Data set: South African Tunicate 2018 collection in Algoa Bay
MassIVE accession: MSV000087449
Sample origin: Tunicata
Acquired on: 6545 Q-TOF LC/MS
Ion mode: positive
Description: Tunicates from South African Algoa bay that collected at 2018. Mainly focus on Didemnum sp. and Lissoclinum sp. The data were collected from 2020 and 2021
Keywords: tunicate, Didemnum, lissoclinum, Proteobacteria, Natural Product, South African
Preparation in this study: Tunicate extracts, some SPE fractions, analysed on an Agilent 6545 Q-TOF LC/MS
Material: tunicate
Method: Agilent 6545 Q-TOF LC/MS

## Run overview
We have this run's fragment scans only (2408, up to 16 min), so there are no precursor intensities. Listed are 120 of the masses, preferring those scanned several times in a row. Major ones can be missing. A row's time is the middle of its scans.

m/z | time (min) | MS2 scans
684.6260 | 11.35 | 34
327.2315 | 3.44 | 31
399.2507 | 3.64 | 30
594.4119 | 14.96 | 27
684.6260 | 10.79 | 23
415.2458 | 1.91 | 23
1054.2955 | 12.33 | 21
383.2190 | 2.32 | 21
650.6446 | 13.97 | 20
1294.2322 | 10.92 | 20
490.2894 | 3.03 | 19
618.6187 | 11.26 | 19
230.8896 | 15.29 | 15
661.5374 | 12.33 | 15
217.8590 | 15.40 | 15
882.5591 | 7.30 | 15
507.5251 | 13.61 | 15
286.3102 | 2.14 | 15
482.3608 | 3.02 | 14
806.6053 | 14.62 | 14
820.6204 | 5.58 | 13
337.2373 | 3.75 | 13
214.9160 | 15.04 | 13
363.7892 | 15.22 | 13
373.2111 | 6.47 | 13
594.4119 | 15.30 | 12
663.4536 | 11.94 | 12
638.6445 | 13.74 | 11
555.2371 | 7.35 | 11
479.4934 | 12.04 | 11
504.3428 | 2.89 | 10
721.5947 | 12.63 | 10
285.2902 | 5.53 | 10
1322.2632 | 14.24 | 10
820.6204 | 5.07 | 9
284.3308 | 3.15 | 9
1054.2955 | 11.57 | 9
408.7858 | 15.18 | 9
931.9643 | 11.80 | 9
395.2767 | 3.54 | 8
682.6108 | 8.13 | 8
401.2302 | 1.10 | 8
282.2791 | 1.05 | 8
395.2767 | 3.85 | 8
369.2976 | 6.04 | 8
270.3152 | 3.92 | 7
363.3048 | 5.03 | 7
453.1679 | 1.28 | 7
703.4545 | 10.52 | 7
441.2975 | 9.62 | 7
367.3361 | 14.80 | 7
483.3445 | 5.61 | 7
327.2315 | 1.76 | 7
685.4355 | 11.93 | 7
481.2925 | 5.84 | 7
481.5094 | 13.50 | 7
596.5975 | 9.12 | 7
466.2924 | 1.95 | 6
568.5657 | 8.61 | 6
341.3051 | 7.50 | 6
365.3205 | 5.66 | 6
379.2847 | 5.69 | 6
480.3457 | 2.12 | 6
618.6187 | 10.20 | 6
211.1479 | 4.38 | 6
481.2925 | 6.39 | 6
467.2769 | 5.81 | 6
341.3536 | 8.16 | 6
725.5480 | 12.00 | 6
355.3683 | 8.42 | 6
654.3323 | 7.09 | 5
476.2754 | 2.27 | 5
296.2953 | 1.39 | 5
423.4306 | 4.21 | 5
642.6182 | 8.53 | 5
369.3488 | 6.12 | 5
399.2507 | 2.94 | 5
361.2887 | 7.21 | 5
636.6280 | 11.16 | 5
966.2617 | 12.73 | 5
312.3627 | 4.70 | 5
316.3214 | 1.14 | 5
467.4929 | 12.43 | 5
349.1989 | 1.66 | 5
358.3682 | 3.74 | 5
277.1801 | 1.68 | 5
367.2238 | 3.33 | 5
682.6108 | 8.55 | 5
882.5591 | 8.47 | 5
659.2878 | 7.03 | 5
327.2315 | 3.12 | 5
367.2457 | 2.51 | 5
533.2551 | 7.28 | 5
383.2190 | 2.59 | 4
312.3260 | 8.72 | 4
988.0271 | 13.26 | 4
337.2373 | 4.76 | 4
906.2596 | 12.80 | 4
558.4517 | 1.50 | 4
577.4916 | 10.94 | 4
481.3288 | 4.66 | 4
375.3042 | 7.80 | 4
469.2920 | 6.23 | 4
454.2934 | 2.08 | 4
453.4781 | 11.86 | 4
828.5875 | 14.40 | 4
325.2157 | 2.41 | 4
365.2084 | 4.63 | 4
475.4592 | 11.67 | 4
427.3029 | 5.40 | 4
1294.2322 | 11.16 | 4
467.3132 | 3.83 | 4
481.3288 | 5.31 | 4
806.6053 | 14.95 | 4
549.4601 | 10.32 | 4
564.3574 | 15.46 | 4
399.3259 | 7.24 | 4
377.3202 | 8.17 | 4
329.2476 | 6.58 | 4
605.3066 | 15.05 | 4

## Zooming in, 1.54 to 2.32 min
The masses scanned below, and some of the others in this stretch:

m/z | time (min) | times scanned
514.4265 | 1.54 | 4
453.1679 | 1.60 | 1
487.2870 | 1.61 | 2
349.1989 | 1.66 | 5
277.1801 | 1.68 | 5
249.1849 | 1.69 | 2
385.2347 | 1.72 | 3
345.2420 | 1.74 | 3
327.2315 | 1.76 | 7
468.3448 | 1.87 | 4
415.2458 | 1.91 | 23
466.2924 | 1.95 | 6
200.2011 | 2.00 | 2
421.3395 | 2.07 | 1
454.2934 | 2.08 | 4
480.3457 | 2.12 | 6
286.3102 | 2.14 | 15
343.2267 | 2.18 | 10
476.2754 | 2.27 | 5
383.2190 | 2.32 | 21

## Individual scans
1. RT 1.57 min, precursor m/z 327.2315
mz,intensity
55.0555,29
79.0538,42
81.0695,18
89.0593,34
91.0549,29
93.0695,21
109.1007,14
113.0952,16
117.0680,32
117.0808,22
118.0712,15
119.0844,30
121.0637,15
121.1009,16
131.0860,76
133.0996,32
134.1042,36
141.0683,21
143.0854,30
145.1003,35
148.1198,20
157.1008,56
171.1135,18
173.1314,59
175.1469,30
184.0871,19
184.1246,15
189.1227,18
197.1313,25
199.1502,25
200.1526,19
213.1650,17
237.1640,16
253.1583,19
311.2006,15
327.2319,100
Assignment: The ion is C22H31O2+.
Assigned peaks: 79.0538 = C6H7+; 81.0695 = C6H9+; 91.0549 = C7H7+; 93.0695 = C7H9+; 109.1007 = C8H13+; 113.0952 = C7H13O+; 121.1009 = C9H13+; 131.0860 = C10H11+ loss of C12H20O2; 143.0854 = C11H11+ loss of C11H20O2; 145.1003 = C11H13+ loss of C11H18O2; 157.1008 = C12H13+ loss of C10H18O2; 173.1314 = C13H17+ loss of C9H14O2; 184.1246 = C14H16+•; 197.1313 = C15H17+ loss of C7H14O2; 237.1640 = C18H21+ loss of C4H10O2; 253.1583 = C18H21O+ loss of C4H10O; 311.2006 = C21H27O2+ loss of CH4; 327.2319 = C22H31O2+ (precursor)

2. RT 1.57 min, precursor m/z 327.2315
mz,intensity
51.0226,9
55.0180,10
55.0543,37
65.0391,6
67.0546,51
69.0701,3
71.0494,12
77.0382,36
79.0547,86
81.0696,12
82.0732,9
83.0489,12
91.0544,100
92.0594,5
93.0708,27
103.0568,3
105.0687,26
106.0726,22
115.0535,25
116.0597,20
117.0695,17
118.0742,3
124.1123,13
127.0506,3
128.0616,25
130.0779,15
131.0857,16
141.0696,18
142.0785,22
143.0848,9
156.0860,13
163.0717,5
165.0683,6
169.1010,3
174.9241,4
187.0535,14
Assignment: Ion C22H31O2+, likely [M+H]+ of C22H30O2; structure open.
Assigned peaks: 51.0226 = C4H3+; 55.0180 = C3H3O+; 55.0543 = C4H7+; 65.0391 = C5H5+; 67.0546 = C5H7+; 71.0494 = C4H7O+; 77.0382 = C6H5+; 79.0547 = C6H7+; 81.0696 = C6H9+; 83.0489 = C5H7O+; 91.0544 = C7H7+; 93.0708 = C7H9+; 115.0535 = C9H7+; 117.0695 = C9H9+; 128.0616 = C10H8+•; 130.0779 = C10H10+•; 131.0857 = C10H11+ loss of C12H20O2; 141.0696 = C11H9+ loss of C11H22O2; 142.0785 = C11H10+•

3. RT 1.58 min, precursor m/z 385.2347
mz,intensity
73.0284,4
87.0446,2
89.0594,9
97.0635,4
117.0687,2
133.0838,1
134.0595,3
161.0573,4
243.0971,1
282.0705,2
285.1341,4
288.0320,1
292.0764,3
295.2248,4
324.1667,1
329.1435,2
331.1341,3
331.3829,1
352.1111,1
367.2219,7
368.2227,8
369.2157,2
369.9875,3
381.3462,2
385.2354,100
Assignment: Fragments with one fitting formula: 89.0594 C4H9O2+, 87.0446 C4H7O2+, 73.0284 C3H5O2+. Often a marker: 89.0594 (polyethylene glycol unit); isomers are possible. No confident formula. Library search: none.

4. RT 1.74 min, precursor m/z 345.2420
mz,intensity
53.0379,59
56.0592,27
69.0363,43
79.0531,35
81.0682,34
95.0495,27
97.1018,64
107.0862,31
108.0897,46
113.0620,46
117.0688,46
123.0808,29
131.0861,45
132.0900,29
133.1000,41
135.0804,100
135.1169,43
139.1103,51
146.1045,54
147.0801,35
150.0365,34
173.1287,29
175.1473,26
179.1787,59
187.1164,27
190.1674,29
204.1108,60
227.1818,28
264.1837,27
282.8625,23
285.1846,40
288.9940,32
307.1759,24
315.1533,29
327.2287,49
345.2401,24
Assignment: The ion is C22H33O3+.

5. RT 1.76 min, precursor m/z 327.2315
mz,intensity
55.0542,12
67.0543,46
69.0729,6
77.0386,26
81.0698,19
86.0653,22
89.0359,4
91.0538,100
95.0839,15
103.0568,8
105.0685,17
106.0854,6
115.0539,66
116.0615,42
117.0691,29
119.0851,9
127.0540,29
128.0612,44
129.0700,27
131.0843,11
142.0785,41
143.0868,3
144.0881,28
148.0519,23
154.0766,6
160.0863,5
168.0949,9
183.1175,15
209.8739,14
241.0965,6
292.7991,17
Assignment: The ion is C22H31O2+.
Assigned peaks: 55.0542 = C4H7+; 67.0543 = C5H7+; 77.0386 = C6H5+; 81.0698 = C6H9+; 91.0538 = C7H7+; 115.0539 = C9H7+; 116.0615 = C9H8+•; 117.0691 = C9H9+; 119.0851 = C9H11+; 127.0540 = C10H7+; 128.0612 = C10H8+•; 129.0700 = C10H9+ loss of C12H22O2; 142.0785 = C11H10+•; 148.0519 = C9H8O2+•; 183.1175 = C14H15+ loss of C8H16O2

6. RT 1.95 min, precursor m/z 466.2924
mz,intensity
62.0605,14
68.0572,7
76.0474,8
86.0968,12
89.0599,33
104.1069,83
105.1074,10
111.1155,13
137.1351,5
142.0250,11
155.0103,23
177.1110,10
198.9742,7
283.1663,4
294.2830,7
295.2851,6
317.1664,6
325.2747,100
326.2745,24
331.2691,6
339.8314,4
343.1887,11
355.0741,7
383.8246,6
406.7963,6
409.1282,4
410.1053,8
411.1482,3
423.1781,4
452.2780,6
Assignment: Fragments are those of a lysophosphatidylethanolamine. Mass fits LPE 17:1, C22H44NO7P, as [M+H]+. Double-bond position and branching are not determined.
Assigned peaks: 62.0605 = C2H8NO+; 89.0599 = C4H9O2+; 142.0250 = C6H6O4+•; 155.0103 = C3H8O5P+; 325.2747 = C20H37O3+ loss of C2H8NO4P; 343.1887 = C14H32O7P+ loss of C8H13N; 452.2780 = C21H43NO7P+ loss of CH2

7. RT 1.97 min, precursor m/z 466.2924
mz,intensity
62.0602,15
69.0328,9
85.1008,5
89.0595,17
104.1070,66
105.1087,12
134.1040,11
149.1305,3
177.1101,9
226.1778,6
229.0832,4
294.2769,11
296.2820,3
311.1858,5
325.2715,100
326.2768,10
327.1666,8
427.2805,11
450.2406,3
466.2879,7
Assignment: LPE 17:1, C22H44NO7P, [M+H]+; lysophosphatidylethanolamine by its class-specific fragments. Double-bond position and branching are not determined.
Assigned peaks: 62.0602 = C2H8NO+; 69.0328 = C4H5O+; 85.1008 = C6H13+; 89.0595 = C4H9O2+; 427.2805 = C20H44O7P+ loss of C2HN; 466.2879 = C22H45NO7P+ (precursor)

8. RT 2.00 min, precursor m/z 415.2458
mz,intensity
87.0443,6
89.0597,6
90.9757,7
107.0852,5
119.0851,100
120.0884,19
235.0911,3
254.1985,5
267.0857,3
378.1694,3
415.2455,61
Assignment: Best ion formula, uncertain: C23H36NaO5+. This scan alone may not settle the call.
Assigned peaks: 87.0443 = C4H7O2+; 107.0852 = C8H11+; 119.0851 = C9H11+; 415.2455 = C23H36NaO5+ (precursor)

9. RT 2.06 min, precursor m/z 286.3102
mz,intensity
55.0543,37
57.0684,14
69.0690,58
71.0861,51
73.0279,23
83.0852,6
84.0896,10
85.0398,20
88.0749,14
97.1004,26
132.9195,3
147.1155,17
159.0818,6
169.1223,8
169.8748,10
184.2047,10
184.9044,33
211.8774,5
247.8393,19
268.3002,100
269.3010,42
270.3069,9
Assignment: Ion C18H40NO+, likely [M+H]+ of C18H39NO; structure open.
Assigned peaks: 55.0543 = C4H7+; 69.0690 = C5H9+; 71.0861 = C5H11+; 83.0852 = C6H11+; 88.0749 = C4H10NO+ loss of C14H30; 97.1004 = C7H13+; 268.3002 = C18H38N+ loss of H2O

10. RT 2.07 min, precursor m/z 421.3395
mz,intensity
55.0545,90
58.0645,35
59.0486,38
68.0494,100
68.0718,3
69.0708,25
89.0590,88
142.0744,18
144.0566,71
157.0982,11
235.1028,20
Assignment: Fragments with one fitting formula: 89.0590 C4H9O2+, 68.0494 C4H6N+, 59.0486 C3H7O+, 58.0645 C3H8N+, 55.0545 C4H7+. Often a marker: 89.0590 (polyethylene glycol unit); isomers are possible. No confident formula. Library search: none.

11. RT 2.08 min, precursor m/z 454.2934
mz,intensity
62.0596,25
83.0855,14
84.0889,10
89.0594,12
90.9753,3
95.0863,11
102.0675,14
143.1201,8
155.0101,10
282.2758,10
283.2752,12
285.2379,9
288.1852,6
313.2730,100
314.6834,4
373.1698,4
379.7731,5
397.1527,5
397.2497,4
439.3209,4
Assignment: LPE 16:0, C21H44NO7P, [M+H]+; lysophosphatidylethanolamine by its class-specific fragments.
Assigned peaks: 62.0596 = C2H8NO+; 83.0855 = C6H11+; 89.0594 = C4H9O2+; 95.0863 = C7H11+; 155.0101 = C3H8O5P+; 313.2730 = C19H37O3+ loss of C2H8NO4P

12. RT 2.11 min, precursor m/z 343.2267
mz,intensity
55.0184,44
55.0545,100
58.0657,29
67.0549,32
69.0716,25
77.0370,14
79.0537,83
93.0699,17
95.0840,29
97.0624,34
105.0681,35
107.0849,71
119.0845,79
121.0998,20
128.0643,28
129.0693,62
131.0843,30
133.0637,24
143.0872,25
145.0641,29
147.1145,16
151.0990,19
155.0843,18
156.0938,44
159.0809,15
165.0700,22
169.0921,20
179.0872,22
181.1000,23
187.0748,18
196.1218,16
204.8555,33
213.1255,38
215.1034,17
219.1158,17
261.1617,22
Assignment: The ion is C22H31O3+.
Candidates for C22H32O4 [M+H-H2O]+, with the chance of each: Iloprost, CC#CCC(C)C(O)C=CC1C(O)CC2CC(=CCCCC(=O)O)CC21 (0.18); none of these (0.82)
Assigned peaks: 55.0184 = C3H3O+; 55.0545 = C4H7+; 67.0549 = C5H7+; 79.0537 = C6H7+; 93.0699 = C7H9+; 107.0849 = C8H11+; 119.0845 = C9H11+; 129.0693 = C10H9+; 133.0637 = C9H9O+; 145.0641 = C10H9O+ loss of C12H22O2; 156.0938 = C12H12+•; 159.0809 = C11H11O+ loss of C11H20O2; 165.0700 = C13H9+; 187.0748 = C12H11O2+ loss of C10H20O

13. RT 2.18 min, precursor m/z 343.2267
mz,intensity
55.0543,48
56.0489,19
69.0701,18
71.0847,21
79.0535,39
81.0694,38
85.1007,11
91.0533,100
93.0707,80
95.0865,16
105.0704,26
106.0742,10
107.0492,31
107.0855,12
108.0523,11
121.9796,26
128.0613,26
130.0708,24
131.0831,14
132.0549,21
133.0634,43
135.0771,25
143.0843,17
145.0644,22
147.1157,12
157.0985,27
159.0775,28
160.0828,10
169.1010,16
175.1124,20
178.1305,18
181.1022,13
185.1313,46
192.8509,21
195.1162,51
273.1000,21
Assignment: The ion is C22H31O3+.
Candidates, with the chance of each: Trimegestone, CC(O)C(=O)C1(C)CCC2C3CCC4=CC(=O)CCC4=C3CCC21C as [M+H]+ (0.23); Iloprost, CC#CCC(C)C(O)C=CC1C(O)CC2CC(=CCCCC(=O)O)CC21 as [M+H-H2O]+ (0.04); none of these (0.73)
Assigned peaks: 55.0543 = C4H7+; 69.0701 = C5H9+; 71.0847 = C5H11+; 79.0535 = C6H7+; 81.0694 = C6H9+; 85.1007 = C6H13+; 91.0533 = C7H7+; 93.0707 = C7H9+; 95.0865 = C7H11+; 105.0704 = C8H9+; 107.0492 = C7H7O+; 107.0855 = C8H11+; 128.0613 = C10H8+•; 145.0644 = C10H9O+ loss of C12H22O2; 169.1010 = C13H13+ loss of C9H18O3; 175.1124 = C12H15O+ loss of C10H16O2; 185.1313 = C14H17+ loss of C8H14O3; 195.1162 = C15H15+ loss of C7H16O3

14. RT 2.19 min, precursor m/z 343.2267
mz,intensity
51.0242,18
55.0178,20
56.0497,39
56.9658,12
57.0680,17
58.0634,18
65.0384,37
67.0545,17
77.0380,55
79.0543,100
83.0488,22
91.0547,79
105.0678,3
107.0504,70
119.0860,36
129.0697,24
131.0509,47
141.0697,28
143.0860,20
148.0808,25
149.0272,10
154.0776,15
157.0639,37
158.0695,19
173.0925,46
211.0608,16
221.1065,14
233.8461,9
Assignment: The ion is C22H31O3+.
Assigned peaks: 55.0178 = C3H3O+; 65.0384 = C5H5+; 67.0545 = C5H7+; 77.0380 = C6H5+; 79.0543 = C6H7+; 83.0488 = C5H7O+; 91.0547 = C7H7+; 119.0860 = C9H11+; 129.0697 = C10H9+; 141.0697 = C11H9+; 143.0860 = C11H11+; 154.0776 = C12H10+•; 157.0639 = C11H9O+ loss of C11H22O2

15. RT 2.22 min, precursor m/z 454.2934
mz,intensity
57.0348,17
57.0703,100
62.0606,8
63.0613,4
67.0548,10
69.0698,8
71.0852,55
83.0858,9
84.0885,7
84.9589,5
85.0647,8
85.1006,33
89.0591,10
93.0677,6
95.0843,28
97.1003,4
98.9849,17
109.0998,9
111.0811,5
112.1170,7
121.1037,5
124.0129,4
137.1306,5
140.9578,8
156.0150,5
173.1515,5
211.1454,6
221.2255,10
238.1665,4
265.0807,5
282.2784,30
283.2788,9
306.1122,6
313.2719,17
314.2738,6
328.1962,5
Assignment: Ion C21H45NO7P+, likely [M+H]+ of C21H44NO7P; structure open. Likely class: Glycerophospholipids.
Assigned peaks: 57.0703 = C4H9+; 62.0606 = C2H8NO+; 67.0548 = C5H7+; 69.0698 = C5H9+; 71.0852 = C5H11+; 83.0858 = C6H11+; 85.0647 = C5H9O+; 85.1006 = C6H13+; 89.0591 = C4H9O2+; 97.1003 = C7H13+; 98.9849 = H4O4P+; 111.0811 = C7H11O+; 140.9578 = CH2O6P+; 211.1454 = C9H24O3P+; 221.2255 = C16H29+; 282.2784 = C18H36NO+ loss of C3H9O6P; 313.2719 = C19H37O3+ loss of C2H8NO4P

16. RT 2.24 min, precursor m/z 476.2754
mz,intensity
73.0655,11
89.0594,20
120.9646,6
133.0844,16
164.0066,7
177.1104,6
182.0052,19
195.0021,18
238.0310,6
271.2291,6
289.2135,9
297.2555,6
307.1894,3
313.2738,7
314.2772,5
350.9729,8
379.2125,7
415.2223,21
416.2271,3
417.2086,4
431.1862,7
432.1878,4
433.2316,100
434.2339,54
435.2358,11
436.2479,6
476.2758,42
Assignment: A weak lead: LPE 16:0, C21H44NO7P, [M+Na]+.
Assigned peaks: 73.0655 = C4H9O+; 89.0594 = C4H9O2+; 195.0021 = C3H9NaO6P+; 313.2738 = C19H37O3+ loss of C2H7NNaO4P; 415.2223 = C19H37NaO6P+ loss of C2H7NO; 433.2316 = C19H39NaO7P+ loss of C2H5N; 476.2758 = C21H44NNaO7P+ (precursor)

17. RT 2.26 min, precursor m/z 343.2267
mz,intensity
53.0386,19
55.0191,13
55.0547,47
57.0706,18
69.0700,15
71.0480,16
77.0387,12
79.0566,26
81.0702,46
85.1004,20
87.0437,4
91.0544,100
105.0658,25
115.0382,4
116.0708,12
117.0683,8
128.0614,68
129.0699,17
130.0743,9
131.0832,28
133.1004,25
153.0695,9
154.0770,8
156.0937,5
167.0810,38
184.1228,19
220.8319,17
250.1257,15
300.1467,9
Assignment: The ion is C22H31O3+.
Assigned peaks: 53.0386 = C4H5+; 55.0547 = C4H7+; 57.0706 = C4H9+; 69.0700 = C5H9+; 77.0387 = C6H5+; 81.0702 = C6H9+; 85.1004 = C6H13+; 91.0544 = C7H7+; 128.0614 = C10H8+•; 129.0699 = C10H9+; 133.1004 = C10H13+; 153.0695 = C12H9+ loss of C10H22O3

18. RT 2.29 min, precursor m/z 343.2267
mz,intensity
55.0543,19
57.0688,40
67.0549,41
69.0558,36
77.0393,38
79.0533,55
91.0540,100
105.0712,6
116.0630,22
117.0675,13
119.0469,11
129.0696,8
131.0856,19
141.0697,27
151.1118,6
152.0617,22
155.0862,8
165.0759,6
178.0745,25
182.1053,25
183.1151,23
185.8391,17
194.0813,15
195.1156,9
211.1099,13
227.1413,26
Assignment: The ion is C22H31O3+.
Assigned peaks: 55.0543 = C4H7+; 67.0549 = C5H7+; 77.0393 = C6H5+; 79.0533 = C6H7+; 91.0540 = C7H7+; 116.0630 = C9H8+•; 129.0696 = C10H9+; 131.0856 = C10H11+; 141.0697 = C11H9+; 151.1118 = C10H15O+ loss of C12H16O2; 152.0617 = C12H8+•; 155.0862 = C12H11+ loss of C10H20O3; 195.1156 = C15H15+ loss of C7H16O3

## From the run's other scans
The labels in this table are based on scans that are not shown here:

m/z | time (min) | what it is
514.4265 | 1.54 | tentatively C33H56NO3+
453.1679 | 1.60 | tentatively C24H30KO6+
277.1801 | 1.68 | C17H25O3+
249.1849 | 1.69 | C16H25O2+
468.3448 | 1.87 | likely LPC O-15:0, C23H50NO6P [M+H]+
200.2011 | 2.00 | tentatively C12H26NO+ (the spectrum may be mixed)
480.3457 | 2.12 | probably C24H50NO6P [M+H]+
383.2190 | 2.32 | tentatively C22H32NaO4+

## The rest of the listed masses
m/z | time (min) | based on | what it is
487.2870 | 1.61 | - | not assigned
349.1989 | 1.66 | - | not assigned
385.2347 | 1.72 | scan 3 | not assigned
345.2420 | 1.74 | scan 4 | probably C22H33O3+
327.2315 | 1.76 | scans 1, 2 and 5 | probably C22H30O2 [M+H]+
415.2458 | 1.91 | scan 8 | tentatively C23H36NaO5+
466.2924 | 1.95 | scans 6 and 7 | LPE 17:1, C22H44NO7P [M+H]+
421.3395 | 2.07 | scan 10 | not assigned
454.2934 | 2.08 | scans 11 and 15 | LPE 16:0, C21H44NO7P [M+H]+
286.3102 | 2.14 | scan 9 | probably C18H39NO [M+H]+
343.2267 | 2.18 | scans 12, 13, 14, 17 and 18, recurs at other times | C22H31O3+ (perhaps background, or a peak's tail)
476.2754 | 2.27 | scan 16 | tentatively LPE 16:0, C21H44NO7P [M+Na]+